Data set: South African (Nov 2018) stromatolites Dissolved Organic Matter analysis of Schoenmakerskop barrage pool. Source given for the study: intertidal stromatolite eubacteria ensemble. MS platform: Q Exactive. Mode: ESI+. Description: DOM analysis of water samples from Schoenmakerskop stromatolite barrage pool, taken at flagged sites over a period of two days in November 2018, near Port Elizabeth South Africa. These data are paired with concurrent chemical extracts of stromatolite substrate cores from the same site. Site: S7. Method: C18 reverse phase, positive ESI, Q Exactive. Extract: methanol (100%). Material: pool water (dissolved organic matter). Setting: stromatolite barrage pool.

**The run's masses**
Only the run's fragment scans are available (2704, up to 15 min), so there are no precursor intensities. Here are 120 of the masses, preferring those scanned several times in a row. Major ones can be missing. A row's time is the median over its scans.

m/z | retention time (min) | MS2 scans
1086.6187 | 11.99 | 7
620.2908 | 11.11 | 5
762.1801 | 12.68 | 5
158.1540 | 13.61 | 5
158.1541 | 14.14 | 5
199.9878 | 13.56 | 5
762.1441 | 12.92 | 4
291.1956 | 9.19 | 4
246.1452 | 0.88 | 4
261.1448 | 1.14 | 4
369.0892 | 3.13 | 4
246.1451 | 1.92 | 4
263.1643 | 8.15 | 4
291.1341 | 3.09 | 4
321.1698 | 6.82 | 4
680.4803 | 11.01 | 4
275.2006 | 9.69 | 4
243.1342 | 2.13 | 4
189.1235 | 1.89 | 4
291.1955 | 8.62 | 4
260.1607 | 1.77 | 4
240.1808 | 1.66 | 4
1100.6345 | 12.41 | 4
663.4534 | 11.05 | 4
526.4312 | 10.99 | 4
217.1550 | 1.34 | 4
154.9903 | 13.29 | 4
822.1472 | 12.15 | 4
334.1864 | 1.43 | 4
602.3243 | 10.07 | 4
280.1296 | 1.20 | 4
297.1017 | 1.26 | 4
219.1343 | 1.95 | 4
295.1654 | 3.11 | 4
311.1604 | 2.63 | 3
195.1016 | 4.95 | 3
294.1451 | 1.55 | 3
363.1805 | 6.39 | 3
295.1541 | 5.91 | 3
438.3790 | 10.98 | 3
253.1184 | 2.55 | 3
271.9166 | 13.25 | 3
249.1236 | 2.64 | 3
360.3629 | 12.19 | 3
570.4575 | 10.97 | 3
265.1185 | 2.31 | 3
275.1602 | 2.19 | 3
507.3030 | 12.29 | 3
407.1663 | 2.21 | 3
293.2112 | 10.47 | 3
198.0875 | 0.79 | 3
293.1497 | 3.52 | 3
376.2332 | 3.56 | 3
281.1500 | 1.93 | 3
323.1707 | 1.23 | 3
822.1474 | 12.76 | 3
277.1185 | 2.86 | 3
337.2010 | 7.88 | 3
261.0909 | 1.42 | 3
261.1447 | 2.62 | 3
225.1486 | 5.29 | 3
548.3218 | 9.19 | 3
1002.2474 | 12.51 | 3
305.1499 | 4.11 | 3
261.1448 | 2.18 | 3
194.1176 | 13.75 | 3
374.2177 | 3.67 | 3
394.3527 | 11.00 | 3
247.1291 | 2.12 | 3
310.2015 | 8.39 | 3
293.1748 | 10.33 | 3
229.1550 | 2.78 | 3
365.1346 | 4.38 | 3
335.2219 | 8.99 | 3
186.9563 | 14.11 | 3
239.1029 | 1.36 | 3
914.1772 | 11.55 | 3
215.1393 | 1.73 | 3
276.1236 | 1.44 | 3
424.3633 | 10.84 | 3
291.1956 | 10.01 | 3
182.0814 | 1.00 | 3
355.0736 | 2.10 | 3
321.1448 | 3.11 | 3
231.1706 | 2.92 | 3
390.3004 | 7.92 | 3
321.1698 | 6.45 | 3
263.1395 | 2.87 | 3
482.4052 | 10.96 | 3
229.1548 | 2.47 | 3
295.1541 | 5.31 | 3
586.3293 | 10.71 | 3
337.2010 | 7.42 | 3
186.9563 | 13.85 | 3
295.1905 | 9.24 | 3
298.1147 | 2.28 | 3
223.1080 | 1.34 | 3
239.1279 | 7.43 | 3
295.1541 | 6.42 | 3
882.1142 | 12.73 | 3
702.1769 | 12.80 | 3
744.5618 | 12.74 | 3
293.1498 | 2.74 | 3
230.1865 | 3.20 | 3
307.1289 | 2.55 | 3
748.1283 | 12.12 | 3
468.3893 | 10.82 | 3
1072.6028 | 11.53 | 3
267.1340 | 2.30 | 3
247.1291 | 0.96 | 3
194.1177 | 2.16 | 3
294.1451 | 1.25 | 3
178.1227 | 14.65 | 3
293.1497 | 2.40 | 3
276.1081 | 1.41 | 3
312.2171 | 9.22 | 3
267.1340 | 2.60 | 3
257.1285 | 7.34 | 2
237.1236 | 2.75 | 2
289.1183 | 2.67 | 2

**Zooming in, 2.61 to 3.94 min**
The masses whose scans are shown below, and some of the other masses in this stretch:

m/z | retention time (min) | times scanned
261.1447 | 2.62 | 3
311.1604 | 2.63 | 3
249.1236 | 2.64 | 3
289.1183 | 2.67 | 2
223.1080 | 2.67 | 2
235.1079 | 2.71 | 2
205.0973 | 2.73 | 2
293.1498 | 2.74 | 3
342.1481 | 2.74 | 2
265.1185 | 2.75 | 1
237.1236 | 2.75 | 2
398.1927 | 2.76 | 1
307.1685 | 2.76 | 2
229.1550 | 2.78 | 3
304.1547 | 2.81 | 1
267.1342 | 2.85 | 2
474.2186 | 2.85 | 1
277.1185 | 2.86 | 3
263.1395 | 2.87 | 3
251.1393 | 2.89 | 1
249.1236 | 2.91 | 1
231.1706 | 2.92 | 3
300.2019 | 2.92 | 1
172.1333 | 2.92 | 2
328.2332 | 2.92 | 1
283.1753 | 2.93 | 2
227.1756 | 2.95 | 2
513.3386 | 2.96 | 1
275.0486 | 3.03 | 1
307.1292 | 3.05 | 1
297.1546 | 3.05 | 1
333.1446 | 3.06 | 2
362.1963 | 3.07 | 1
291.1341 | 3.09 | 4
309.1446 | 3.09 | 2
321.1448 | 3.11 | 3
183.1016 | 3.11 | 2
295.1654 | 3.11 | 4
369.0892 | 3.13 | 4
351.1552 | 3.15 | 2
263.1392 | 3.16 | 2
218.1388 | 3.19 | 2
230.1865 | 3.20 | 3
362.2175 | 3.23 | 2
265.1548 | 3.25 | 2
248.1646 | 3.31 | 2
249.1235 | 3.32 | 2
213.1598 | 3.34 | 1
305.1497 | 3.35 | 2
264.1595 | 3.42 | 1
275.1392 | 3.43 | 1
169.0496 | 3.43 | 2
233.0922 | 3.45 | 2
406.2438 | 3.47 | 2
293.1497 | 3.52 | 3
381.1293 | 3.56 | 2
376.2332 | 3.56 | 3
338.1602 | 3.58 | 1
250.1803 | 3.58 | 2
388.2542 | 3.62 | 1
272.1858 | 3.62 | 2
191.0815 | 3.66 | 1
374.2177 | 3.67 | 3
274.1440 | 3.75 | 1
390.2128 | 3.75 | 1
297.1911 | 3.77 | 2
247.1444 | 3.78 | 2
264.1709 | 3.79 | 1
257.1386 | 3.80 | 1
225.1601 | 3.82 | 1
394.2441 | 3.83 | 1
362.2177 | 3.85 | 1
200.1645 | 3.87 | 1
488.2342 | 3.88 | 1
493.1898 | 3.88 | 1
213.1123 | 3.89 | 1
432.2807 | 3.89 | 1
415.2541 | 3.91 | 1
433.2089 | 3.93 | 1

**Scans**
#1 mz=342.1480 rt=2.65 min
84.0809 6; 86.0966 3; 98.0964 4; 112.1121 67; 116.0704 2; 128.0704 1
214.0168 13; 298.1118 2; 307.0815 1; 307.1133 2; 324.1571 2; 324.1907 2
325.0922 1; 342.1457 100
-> Low-mass fragments fit 112.1121 C7H14N+, 98.0964 C6H12N+, 84.0809 C5H10N+. Ranked ion formulas (unconfirmed): C15H24N3O4S+, score 0.46. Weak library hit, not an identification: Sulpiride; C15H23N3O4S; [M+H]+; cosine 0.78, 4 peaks.

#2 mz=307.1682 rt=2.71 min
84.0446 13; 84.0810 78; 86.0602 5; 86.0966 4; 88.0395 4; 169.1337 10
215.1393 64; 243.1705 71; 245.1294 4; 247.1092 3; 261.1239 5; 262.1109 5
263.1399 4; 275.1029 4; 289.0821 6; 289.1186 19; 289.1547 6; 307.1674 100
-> Ranked ion formulas (unconfirmed): C13H27N2O4S+, score 0.83. Top candidate: [M+H]+ of C13H26N2O4S. Assuming C13H27N2O4S+: assigned product ions: 262.1109 C11H20NO4S+, 243.1705 C12H23N2O3+, 215.1393 C10H19N2O3+, 169.1337 C9H17N2O+, 88.0395 C3H6NO2+, 86.0966 C5H12N+, 86.0602 C4H8NO+, 84.0810 C5H10N+, 84.0446 C4H6NO+.

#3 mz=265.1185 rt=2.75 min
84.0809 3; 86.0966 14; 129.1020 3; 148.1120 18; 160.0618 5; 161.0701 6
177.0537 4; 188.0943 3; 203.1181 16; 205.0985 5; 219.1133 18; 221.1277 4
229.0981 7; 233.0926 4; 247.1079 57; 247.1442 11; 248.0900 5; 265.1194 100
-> Likely formula C13H16N2O4 ([M+H]+, ion C13H17N2O4+).
Fragment ions: 84.0809 = C5H10N+; 86.0966 = C5H12N+; 129.1020 = C6H13N2O+; 148.1120 = C10H14N+; 161.0701 = C9H9N2O+; 177.0537 = C10H9O3+; 203.1181 = C12H15N2O+; 219.1133 = C12H15N2O2+; 221.1277 = C12H17N2O2+; 233.0926 = C12H13N2O3+; 247.1079 = C13H15N2O3+; 265.1194 = C13H17N2O4+ (precursor)

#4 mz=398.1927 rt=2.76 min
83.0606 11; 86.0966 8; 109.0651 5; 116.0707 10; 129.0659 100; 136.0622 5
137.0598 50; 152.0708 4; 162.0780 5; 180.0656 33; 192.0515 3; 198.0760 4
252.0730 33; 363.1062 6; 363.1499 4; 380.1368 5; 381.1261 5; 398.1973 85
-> Low-mass fragments fit 137.0598 C8H9O2+, 136.0622 C5H6N5+, 129.0659 C5H9N2O2+, 116.0707 C5H10NO2+, 109.0651 C7H9O+, 86.0966 C5H12N+, 83.0606 C4H7N2+. Ranked ion formulas (unconfirmed): C18H28N3O7+, score 0.28.

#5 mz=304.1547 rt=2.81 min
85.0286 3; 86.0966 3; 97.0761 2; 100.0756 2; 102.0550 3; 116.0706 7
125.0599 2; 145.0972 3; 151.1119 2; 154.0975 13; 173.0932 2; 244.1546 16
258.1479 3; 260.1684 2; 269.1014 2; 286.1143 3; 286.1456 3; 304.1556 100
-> Precursor loses CH2O2 to 258.1479. Low-mass fragments fit 154.0975 C7H12N3O+, 151.1119 C10H15O+, 145.0972 C6H13N2O2+, 125.0599 C7H9O2+, 116.0706 C5H10NO2+, 102.0550 C4H8NO2+, 100.0756 C5H10NO+, 97.0761 C5H9N2+, 86.0966 C5H12N+, 85.0286 C4H5O2+. Possible markers: 86.0966 (leucine or isoleucine immonium).

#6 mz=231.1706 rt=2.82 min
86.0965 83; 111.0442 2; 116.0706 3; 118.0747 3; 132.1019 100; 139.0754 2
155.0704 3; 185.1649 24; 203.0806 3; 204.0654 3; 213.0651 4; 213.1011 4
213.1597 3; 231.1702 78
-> Likely formula C11H22N2O3 ([M+H]+, ion C11H23N2O3+).
Possible structures for C11H22N2O3 [M+H]+ (probability): Valylleucine, CC(C)CC(NC(=O)C(N)C(C)C)C(=O)O: 0.25; ValylIsoleucine, CCC(C)C(NC(=O)C(N)C(C)C)C(=O)O: 0.11; Leucylvaline, CC(C)CC(N)C(=O)NC(C(=O)O)C(C)C: 0.04; other: 0.60
Fragment ions: 86.0965 = C5H12N+; 132.1019 = C6H14NO2+; 185.1649 = C10H21N2O+; 231.1702 = C11H23N2O3+ (precursor)

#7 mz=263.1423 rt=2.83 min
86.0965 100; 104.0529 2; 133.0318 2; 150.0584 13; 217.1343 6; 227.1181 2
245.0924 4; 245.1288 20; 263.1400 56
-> Ranked ion formulas (unconfirmed): C11H23N2O3S+, score 0.87. Top candidate: [M+H]+ of C11H22N2O3S. Assuming C11H23N2O3S+: fragment formulas: 150.0584 C5H12NO2S+, 86.0965 C5H12N+. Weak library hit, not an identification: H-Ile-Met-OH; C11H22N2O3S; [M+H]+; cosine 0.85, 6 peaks.

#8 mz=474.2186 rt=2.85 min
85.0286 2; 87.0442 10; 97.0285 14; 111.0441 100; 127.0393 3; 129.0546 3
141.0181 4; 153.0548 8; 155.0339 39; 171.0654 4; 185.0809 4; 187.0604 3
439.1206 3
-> Likely formula C18H32O13 ([M+NH4]+, ion C18H36NO13+).
Fragment ions: 87.0442 = C4H7O2+; 97.0285 = C5H5O2+; 111.0441 = C6H7O2+; 153.0548 = C8H9O3+; 155.0339 = C7H7O4+; 171.0654 = C8H11O4+; 185.0809 = C9H13O4+

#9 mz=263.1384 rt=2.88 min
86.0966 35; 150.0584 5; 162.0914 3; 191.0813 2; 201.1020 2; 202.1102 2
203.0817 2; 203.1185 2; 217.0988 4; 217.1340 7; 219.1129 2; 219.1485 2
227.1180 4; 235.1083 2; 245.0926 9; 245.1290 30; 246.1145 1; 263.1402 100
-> Tentative composition C14H19N2O3+.
Fragment ions: 86.0966 = C5H12N+; 162.0914 = C10H12NO+; 191.0813 = C10H11N2O2+; 201.1020 = C12H13N2O+; 203.0817 = C11H11N2O2+; 203.1185 = C12H15N2O+; 217.1340 = C13H17N2O+; 219.1129 = C12H15N2O2+; 219.1485 = C13H19N2O+; 227.1180 = C14H15N2O+; 235.1083 = C12H15N2O3+; 245.1290 = C14H17N2O2+; 263.1402 = C14H19N2O3+ (precursor)

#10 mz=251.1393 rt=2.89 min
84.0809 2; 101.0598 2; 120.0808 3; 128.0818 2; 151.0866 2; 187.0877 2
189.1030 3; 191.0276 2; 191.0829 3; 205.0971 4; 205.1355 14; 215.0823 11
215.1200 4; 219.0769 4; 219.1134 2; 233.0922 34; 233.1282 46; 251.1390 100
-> Likely formula C13H18N2O3 ([M+H]+, ion C13H19N2O3+).

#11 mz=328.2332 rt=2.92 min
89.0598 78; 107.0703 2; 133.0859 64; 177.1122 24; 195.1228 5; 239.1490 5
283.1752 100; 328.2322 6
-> Tentatively CCOCCOCCOCCOCCOCCOCCO (C14H30O7, [M+NH4]+). Likely class: Organooxygen compounds.
Possible structures for C14H30O7 [M+NH4]+ (probability): CCOCCOCCOCCOCCOCCOCCO: 0.63; other: 0.37
Fragment ions: 89.0598 = C4H9O2+; 133.0859 = C6H13O3+; 177.1122 = C8H17O4+; 195.1228 = C8H19O5+; 239.1490 = C10H23O6+; 283.1752 = C12H27O7+; 328.2322 = C14H34NO7+ (precursor)

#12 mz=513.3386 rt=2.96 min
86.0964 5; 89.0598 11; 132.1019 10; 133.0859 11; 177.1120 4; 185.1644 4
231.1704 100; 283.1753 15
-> Low-mass fragments fit 133.0859 C6H13O3+, 132.1019 C6H14NO2+, 89.0598 C4H9O2+. Ranked ion formulas (unconfirmed): C23H49N2O10+, score 0.22.

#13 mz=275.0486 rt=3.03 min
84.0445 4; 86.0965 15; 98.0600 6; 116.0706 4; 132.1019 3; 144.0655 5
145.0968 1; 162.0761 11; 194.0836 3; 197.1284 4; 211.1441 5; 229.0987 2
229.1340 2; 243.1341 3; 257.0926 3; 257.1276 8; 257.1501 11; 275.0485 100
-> Tentative composition C13H11N2O3S+.

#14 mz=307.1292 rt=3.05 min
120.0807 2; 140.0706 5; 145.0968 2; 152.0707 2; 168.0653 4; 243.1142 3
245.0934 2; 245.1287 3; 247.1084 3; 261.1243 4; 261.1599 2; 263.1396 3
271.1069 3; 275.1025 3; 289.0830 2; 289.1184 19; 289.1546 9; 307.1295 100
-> Likely formula C15H18N2O5 ([M+H]+, ion C15H19N2O5+).
Fragment ions: 120.0807 = C8H10N+; 140.0706 = C7H10NO2+; 145.0968 = C6H13N2O2+; 152.0707 = C8H10NO2+; 168.0653 = C8H10NO3+; 245.1287 = C14H17N2O2+; 247.1084 = C13H15N2O3+; 263.1396 = C14H19N2O3+; 271.1069 = C15H15N2O3+; 275.1025 = C14H15N2O4+; 289.1184 = C15H17N2O4+; 307.1295 = C15H19N2O5+ (precursor)

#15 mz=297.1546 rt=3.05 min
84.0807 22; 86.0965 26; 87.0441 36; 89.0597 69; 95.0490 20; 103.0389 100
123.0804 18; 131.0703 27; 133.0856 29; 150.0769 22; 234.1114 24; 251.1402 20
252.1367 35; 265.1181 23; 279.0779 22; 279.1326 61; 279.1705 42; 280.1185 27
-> Low-mass fragments fit 150.0769 C6H8N5+, 133.0856 C6H13O3+, 131.0703 C6H11O3+, 103.0389 C4H7O3+, 95.0490 C6H7O+, 89.0597 C4H9O2+, 87.0441 C4H7O2+, 86.0965 C5H12N+, 84.0807 C5H10N+. Possible markers: 133.0856 (polyethylene glycol unit), 89.0597 (polyethylene glycol unit), 86.0965 (leucine or isoleucine immonium).

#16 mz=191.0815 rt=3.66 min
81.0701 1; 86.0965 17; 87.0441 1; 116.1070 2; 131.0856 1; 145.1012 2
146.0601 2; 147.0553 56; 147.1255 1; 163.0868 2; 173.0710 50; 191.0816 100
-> Tentative composition C10H11N2O2+.
Fragment ions: 147.0553 = C8H7N2O+; 163.0868 = C9H11N2O+; 173.0710 = C10H9N2O+; 191.0816 = C10H11N2O2+ (precursor)

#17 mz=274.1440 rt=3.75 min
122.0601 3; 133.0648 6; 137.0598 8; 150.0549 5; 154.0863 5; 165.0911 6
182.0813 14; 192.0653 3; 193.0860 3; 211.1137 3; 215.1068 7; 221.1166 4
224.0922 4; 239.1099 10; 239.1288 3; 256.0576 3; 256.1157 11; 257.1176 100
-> Composition C16H20NO3+; not identified further.
Fragment ions: 133.0648 = C9H9O+; 137.0598 = C8H9O2+; 150.0549 = C8H8NO2+; 154.0863 = C8H12NO2+; 165.0911 = C10H13O2+; 182.0813 = C9H12NO3+; 215.1068 = C14H15O2+; 221.1166 = C13H17O3+; 257.1176 = C16H17O3+

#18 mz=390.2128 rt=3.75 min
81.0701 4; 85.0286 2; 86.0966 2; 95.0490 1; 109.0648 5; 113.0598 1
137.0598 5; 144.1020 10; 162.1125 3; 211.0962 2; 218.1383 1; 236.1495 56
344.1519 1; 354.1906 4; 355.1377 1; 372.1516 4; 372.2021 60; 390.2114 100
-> Tentative composition C18H32NO8+.
Fragment ions: 81.0701 = C6H9+; 109.0648 = C7H9O+; 137.0598 = C8H9O2+; 144.1020 = C7H14NO2+; 162.1125 = C7H16NO3+; 236.1495 = C10H22NO5+; 354.1906 = C18H28NO6+; 372.2021 = C18H30NO7+; 390.2114 = C18H32NO8+ (precursor)

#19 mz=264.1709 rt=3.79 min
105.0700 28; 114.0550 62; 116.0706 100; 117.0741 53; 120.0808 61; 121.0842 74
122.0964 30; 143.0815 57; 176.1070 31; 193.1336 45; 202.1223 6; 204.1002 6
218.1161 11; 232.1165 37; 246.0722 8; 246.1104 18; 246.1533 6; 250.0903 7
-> Ranked ion formulas (unconfirmed): C14H22N3O2+, score 0.74. Assuming C14H22N3O2+: fragments: 202.1223 C13H16NO+, 193.1336 C11H17N2O+, 176.1070 C11H14NO+, 143.0815 C6H11N2O2+, 122.0964 C8H12N+, 120.0808 C8H10N+, 116.0706 C5H10NO2+, 114.0550 C5H8NO2+, 105.0700 C8H9+.

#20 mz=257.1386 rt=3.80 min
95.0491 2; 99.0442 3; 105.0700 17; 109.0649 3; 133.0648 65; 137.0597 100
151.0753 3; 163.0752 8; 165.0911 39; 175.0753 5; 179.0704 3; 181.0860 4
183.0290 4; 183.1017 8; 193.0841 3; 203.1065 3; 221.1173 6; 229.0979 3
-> Likely formula C13H20O5 ([M+H]+, ion C13H21O5+).
Possible structures for C13H20O5 [M+H]+ (probability): 2-[4-(3-Hydroxypropyl)-2-methoxyphenoxy]-1,3-propanediol, COc1cc(CCCO)ccc1OC(CO)CO: 0.17; other: 0.83
Fragment ions: 105.0700 = C8H9+; 133.0648 = C9H9O+; 137.0597 = C8H9O2+; 163.0752 = C10H11O2+; 165.0911 = C10H13O2+; 175.0753 = C11H11O2+; 183.1017 = C10H15O3+; 221.1173 = C13H17O3+

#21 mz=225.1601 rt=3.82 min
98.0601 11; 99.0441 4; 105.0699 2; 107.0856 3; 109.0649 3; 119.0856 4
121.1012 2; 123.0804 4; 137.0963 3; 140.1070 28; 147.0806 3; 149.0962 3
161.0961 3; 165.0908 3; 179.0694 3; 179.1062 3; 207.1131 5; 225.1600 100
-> Likely formula C12H20N2O2 ([M+H]+, ion C12H21N2O2+).
Possible structures for C12H20N2O2 [M+H]+ (probability): 1-[4-(2-oxopyrrolidin-1-yl)butyl]pyrrolidin-2-one, O=C1CCCN1CCCCN1CCCC1=O: 0.11; N-[4-[[(E)-but-2-enoyl]amino]butyl]but-2-enamide, CC=CC(=O)NCCCCNC(=O)C=CC: 0.06; other: 0.83
Fragment ions: 98.0601 = C5H8NO+; 99.0441 = C5H7O2+; 105.0699 = C8H9+; 107.0856 = C8H11+; 109.0649 = C7H9O+; 119.0856 = C9H11+; 123.0804 = C8H11O+; 137.0963 = C9H13O+; 140.1070 = C8H14NO+; 147.0806 = C10H11O+; 149.0962 = C10H13O+; 161.0961 = C11H13O+; 165.0908 = C10H13O2+; 179.1062 = C11H15O2+; 225.1600 = C12H21N2O2+ (precursor)

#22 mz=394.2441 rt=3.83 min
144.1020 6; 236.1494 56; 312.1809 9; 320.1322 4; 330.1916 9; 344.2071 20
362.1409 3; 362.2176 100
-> Likely formula C18H35NO8 ([M+H]+, ion C18H36NO8+).
Fragment ions: 144.1020 = C7H14NO2+; 236.1494 = C10H22NO5+; 312.1809 = C16H26NO5+; 330.1916 = C16H28NO6+; 344.2071 = C17H30NO6+; 362.2176 = C17H32NO7+

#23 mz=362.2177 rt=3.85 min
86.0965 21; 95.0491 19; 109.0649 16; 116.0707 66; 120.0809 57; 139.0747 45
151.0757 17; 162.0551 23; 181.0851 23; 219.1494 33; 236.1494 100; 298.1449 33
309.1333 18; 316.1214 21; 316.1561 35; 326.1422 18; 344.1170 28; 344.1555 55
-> Tentative composition C17H32NO7+. The call may need more than this one scan.
Fragment ions: 86.0965 = C5H12N+; 95.0491 = C6H7O+; 109.0649 = C7H9O+; 116.0707 = C5H10NO2+; 120.0809 = C8H10N+; 139.0747 = C8H11O2+; 151.0757 = C9H11O2+; 162.0551 = C9H8NO2+; 181.0851 = C10H13O3+; 236.1494 = C10H22NO5+

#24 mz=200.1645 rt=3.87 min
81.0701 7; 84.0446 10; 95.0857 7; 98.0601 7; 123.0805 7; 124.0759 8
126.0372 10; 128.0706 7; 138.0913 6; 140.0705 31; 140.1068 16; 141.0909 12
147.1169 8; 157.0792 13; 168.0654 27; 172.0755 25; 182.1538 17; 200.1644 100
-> Tentative composition C11H22NO2+.

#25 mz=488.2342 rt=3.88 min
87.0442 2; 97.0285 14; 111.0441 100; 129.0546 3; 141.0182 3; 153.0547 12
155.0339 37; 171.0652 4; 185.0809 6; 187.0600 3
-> Tentative composition C19H38NO13+.
Fragment ions: 97.0285 = C5H5O2+; 111.0441 = C6H7O2+; 153.0547 = C8H9O3+; 155.0339 = C7H7O4+; 171.0652 = C8H11O4+; 185.0809 = C9H13O4+

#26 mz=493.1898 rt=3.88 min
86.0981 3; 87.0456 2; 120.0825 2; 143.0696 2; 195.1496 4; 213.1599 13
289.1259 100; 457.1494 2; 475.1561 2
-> Tentative composition C19H34NaO13+. Another ion of the same compound would help confirm this.
Fragment ions: 289.1259 = C11H22NaO7+

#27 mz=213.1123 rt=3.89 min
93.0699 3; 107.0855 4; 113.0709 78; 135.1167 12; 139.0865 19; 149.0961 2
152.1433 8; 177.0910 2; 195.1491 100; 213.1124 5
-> Composition C11H17O4+; not identified further. A better scan would help confirm this. Some main peaks are unassigned, so the spectrum may be mixed.

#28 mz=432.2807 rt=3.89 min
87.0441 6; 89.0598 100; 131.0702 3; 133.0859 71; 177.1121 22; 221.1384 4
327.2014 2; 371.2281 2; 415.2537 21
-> Likely Nonaethylene glycol, OCCOCCOCCOCCOCCOCCOCCOCCOCCO (C18H38O10, [M+NH4]+).
Possible structures for C18H38O10 [M+NH4]+ (probability): Nonaethylene glycol, OCCOCCOCCOCCOCCOCCOCCOCCOCCO: 0.88; other: 0.12
Fragment ions: 87.0441 = C4H7O2+; 89.0598 = C4H9O2+; 133.0859 = C6H13O3+; 177.1121 = C8H17O4+; 415.2537 = C18H39O10+

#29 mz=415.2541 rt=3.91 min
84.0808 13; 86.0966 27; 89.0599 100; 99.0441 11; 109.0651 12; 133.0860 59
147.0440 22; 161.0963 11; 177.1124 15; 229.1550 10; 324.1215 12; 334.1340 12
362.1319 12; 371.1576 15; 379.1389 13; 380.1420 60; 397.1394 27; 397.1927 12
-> Elutes with scan 28, and together they fit one molecule, C18H38O10, as [M+NH4]+ there and [M+H]+ here. Going by this scan only: Low-mass fragments fit 133.0860 C6H13O3+, 109.0651 C7H9O+, 99.0441 C5H7O2+, 89.0599 C4H9O2+, 86.0966 C5H12N+, 84.0808 C5H10N+. Possible markers: 133.0860 (polyethylene glycol unit), 89.0599 (polyethylene glycol unit), 86.0966 (leucine or isoleucine immonium).

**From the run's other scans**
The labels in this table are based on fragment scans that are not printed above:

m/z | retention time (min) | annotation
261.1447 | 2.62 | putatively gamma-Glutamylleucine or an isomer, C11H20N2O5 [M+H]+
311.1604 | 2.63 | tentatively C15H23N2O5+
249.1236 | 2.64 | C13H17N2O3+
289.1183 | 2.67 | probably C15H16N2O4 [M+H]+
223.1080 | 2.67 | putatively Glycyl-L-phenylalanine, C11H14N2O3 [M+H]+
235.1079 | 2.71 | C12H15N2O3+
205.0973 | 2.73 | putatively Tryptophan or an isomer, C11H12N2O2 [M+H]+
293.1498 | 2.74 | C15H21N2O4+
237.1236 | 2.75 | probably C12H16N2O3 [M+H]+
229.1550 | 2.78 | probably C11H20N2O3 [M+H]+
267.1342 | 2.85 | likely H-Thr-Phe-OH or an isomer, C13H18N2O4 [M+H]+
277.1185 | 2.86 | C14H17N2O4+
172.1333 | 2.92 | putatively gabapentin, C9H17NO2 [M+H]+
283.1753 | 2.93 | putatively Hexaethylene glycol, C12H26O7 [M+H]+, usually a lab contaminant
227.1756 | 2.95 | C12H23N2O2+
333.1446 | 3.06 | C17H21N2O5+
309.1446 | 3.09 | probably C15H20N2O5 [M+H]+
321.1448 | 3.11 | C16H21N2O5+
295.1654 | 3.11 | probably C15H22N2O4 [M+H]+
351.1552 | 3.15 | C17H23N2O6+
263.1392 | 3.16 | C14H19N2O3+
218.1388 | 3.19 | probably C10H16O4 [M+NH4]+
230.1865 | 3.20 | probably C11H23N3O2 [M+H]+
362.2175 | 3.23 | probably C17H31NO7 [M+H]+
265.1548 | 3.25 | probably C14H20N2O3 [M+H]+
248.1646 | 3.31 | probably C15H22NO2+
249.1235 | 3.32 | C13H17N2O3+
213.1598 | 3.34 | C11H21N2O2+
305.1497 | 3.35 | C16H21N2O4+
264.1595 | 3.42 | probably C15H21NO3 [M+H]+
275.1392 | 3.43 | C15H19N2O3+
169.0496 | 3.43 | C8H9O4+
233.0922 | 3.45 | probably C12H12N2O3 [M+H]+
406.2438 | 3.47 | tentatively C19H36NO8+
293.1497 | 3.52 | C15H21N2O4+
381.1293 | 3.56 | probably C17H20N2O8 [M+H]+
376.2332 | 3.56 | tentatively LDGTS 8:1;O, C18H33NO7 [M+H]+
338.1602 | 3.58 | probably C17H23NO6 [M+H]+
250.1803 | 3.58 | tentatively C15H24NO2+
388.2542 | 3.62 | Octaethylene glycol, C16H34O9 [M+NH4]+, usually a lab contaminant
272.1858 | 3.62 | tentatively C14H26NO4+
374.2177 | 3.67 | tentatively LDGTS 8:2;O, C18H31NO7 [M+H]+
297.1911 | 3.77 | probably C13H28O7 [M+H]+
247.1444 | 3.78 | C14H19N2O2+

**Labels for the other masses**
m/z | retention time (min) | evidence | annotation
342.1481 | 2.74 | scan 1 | unknown
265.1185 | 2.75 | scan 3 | probably C13H16N2O4 [M+H]+
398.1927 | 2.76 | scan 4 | unknown
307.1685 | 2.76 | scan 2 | unknown
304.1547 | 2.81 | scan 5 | unknown
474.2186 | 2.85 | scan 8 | probably C18H32O13 [M+NH4]+
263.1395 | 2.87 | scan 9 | tentatively C14H19N2O3+
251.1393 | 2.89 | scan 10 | probably C13H18N2O3 [M+H]+
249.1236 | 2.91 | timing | probably [M+H-H2O]+ of the molecule that gives 267.1342 (likely H-Thr-Phe-OH or an isomer)
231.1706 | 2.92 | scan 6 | probably C11H22N2O3 [M+H]+
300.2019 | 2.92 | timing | probably [M+NH4]+ of the molecule that gives 283.1753 (putatively Hexaethylene glycol), usually a lab contaminant
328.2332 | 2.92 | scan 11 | tentatively CCOCCOCCOCCOCCOCCOCCO, C14H30O7 [M+NH4]+, usually a lab contaminant
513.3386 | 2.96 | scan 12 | unknown
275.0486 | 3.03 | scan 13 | tentatively C13H11N2O3S+
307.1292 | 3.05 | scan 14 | probably C15H18N2O5 [M+H]+
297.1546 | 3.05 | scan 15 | unknown
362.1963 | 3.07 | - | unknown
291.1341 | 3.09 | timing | probably [M+H-H2O]+ of the molecule that gives 309.1446 (C15H20N2O5)
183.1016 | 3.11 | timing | probably [M+H-H2O]+ of the molecule that gives 218.1388 (C10H16O4)
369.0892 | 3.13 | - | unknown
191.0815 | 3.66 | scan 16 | tentatively C10H11N2O2+
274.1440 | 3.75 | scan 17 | C16H20NO3+
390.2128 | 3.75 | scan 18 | tentatively C18H32NO8+
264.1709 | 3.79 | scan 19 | unknown
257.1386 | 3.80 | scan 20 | probably C13H20O5 [M+H]+
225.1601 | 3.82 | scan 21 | probably C12H20N2O2 [M+H]+
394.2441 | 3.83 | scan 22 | probably C18H35NO8 [M+H]+
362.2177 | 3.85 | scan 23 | tentatively C17H32NO7+
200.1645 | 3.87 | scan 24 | tentatively C11H22NO2+
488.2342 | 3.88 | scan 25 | tentatively C19H38NO13+
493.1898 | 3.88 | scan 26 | tentatively C19H34NaO13+
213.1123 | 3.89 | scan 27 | probably C11H17O4+ (the spectrum may be mixed)
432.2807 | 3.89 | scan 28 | likely Nonaethylene glycol, C18H38O10 [M+NH4]+, usually a lab contaminant
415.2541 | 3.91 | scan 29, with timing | probably [M+H]+ of the molecule that gives 432.2807 (likely Nonaethylene glycol), usually a lab contaminant
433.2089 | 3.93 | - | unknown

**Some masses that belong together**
- At 2.85 min, 2 masses probably come from one molecule, likely H-Thr-Phe-OH or an isomer (C13H18N2O4): 267.1342 [M+H]+ and 249.1236 [M+H-H2O]+.
- At 2.93 min, 2 masses probably come from one molecule, putatively Hexaethylene glycol (C12H26O7), usually a lab contaminant: 283.1753 [M+H]+ and 300.2019 [M+NH4]+.
- At 3.09 min, 2 masses probably come from one molecule, C15H20N2O5: 309.1446 [M+H]+ and 291.1341 [M+H-H2O]+.
- At 3.19 min, 2 masses probably come from one molecule, C10H16O4: 218.1388 [M+NH4]+ and 183.1016 [M+H-H2O]+.
- At 3.89 min, 2 masses probably come from one molecule, likely Nonaethylene glycol (C18H38O10), usually a lab contaminant: 432.2807 [M+NH4]+ and 415.2541 [M+H]+.